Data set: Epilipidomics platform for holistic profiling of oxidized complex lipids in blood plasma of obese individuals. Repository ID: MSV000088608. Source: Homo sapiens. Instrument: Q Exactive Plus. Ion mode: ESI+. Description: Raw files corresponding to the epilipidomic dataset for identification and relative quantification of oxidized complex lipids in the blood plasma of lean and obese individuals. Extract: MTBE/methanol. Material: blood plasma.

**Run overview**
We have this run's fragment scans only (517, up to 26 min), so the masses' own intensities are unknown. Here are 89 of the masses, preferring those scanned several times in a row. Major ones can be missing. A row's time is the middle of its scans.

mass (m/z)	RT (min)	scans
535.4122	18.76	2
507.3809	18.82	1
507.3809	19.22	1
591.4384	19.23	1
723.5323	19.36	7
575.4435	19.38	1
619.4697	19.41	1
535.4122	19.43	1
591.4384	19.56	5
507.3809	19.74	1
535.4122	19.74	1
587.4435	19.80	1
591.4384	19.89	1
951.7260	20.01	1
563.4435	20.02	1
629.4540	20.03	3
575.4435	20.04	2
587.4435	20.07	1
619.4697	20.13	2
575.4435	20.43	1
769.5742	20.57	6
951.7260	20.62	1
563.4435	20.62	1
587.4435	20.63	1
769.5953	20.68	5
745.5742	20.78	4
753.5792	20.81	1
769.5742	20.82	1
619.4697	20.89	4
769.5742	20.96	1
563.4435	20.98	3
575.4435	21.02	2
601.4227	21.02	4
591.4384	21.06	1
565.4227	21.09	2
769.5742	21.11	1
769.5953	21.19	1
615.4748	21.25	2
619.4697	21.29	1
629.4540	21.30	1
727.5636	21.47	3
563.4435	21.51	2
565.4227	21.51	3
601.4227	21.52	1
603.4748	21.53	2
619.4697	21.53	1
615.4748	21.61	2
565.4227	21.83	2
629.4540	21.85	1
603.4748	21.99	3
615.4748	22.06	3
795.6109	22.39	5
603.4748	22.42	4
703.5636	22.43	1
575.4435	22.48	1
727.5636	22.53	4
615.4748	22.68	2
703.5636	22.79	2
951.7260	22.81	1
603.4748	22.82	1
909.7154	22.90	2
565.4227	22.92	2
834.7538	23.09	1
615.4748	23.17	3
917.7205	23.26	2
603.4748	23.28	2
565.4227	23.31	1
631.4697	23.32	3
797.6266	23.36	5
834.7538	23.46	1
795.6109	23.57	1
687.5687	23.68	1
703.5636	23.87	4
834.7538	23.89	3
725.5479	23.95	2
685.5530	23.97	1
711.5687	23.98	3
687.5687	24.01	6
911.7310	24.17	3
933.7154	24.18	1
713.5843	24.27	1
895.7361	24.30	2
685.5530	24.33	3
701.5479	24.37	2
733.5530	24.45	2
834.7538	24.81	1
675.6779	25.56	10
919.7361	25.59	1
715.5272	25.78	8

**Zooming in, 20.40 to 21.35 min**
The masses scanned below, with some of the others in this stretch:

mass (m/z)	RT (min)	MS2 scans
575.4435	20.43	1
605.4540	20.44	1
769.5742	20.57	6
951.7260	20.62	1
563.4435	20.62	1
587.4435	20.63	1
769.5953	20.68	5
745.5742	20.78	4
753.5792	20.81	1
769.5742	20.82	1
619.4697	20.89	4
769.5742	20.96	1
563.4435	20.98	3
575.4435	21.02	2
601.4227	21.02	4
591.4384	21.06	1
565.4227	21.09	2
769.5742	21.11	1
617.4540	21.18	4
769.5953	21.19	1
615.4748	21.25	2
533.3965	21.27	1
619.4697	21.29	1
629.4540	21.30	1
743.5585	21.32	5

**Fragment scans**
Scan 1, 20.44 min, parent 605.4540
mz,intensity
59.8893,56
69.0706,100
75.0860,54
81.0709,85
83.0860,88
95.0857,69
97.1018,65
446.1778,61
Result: Tentatively the lipid PA O-30:1 (C33H65O7P, [M+H]+).
Annotated peaks: m/z 69.0706 C5H9+; m/z 81.0709 C6H9+; m/z 83.0860 C6H11+; m/z 95.0857 C7H11+; m/z 97.1018 C7H13+

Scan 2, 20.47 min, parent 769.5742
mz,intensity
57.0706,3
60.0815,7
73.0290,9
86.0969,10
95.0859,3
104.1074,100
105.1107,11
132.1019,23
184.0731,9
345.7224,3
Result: Low-mass fragments fit 104.1074 C5H14NO+, 86.0969 C5H12N+, 73.0290 C3H5O2+. Possible markers: 104.1074 (choline).

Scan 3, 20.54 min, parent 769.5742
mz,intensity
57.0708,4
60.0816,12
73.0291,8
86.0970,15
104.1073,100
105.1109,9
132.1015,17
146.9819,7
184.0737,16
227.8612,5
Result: Low-mass fragments fit 104.1073 C5H14NO+, 86.0970 C5H12N+, 73.0291 C3H5O2+. Possible markers: 104.1073 (choline).

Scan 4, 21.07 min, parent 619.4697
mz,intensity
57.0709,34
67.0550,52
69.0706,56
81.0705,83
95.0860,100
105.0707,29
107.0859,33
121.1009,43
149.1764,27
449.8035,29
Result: Best ion formula, uncertain: C41H63O4+.
Annotated peaks: m/z 57.0709 C4H9+; m/z 67.0550 C5H7+; m/z 69.0706 C5H9+; m/z 81.0705 C6H9+; m/z 95.0860 C7H11+; m/z 105.0707 C8H9+; m/z 107.0859 C8H11+; m/z 121.1009 C9H13+

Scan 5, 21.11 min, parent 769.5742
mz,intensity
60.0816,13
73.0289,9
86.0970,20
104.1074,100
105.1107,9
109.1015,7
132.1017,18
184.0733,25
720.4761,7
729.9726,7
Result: Low-mass fragments fit 109.1015 C8H13+, 104.1074 C5H14NO+, 86.0970 C5H12N+, 73.0289 C3H5O2+. Possible markers: 104.1074 (choline).

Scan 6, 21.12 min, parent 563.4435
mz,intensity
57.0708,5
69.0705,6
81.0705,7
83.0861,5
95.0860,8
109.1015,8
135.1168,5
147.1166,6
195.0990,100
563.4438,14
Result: Best ion formula, uncertain: C36H60NaO3+.
Annotated peaks: m/z 57.0708 C4H9+; m/z 69.0705 C5H9+; m/z 81.0705 C6H9+; m/z 83.0861 C6H11+; m/z 95.0860 C7H11+; m/z 109.1015 C8H13+; m/z 135.1168 C10H15+; m/z 147.1166 C11H15+; m/z 195.0990 C9H16NaO3+; m/z 563.4438 C36H60NaO3+ precursor
Ranked candidates for C36H60O3 [M+Na]+: 0.34 CC(C)CCCC(C)C1CCC2C3CC=C4CC(OC(=O)CCCCCCCC=O)CCC4(C)C3CCC12C; 0.07 CC(=O)CCCCCCC(=O)OC1CCC2(C)C(=CCC3C2CCC2(C)C(C(C)CCCC(C)C)CCC32)C1; 0.59 not listed

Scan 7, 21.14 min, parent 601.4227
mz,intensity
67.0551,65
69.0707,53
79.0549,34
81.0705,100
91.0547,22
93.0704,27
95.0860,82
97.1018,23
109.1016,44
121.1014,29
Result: Low-mass fragments fit 121.1014 C9H13+, 109.1016 C8H13+, 97.1018 C7H13+, 95.0860 C7H11+, 93.0704 C7H9+, 91.0547 C7H7+, 81.0705 C6H9+, 79.0549 C6H7+. Possible markers: 91.0547 (benzyl or tropylium).

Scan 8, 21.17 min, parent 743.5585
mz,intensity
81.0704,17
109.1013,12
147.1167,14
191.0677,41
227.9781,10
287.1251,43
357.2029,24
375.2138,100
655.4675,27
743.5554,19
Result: Best ion formula, uncertain: C47H76NaO5+.

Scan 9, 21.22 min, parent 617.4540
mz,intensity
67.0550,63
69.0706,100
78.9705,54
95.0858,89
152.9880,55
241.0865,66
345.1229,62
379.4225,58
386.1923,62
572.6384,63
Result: Best ion formula, uncertain: C34H66O7P+. A better scan would help confirm this.

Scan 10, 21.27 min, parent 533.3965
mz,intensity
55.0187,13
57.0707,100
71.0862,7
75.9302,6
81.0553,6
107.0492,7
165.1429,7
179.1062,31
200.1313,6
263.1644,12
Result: Low-mass fragments fit 107.0492 C7H7O+, 71.0862 C5H11+.

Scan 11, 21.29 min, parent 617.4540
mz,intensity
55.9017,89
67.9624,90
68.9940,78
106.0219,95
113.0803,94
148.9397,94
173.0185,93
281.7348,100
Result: Best ion formula, uncertain: C34H66O7P+. A better scan would help confirm this. Much of the strong signal is not assigned to this ion.

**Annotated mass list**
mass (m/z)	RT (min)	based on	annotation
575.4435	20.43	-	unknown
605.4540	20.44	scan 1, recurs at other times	tentatively PA O-30:1, C33H65O7P [M+H]+ (perhaps background, or a peak's tail)
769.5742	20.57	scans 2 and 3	unknown
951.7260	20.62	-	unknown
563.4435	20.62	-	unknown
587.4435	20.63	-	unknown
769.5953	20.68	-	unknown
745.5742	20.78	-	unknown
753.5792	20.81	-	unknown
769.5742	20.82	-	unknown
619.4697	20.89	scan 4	tentatively C41H63O4+
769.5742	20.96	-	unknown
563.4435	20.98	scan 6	tentatively C36H60NaO3+
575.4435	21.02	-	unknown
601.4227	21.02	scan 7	unknown
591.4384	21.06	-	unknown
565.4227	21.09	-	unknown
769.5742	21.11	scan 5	unknown
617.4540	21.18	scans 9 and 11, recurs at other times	tentatively C34H66O7P+ (perhaps background, or a peak's tail)
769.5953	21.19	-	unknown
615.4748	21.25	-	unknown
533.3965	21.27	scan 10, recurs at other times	unknown (perhaps background, or a peak's tail)
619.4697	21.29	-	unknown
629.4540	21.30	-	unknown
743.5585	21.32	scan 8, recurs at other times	tentatively C47H76NaO5+ (perhaps background, or a peak's tail)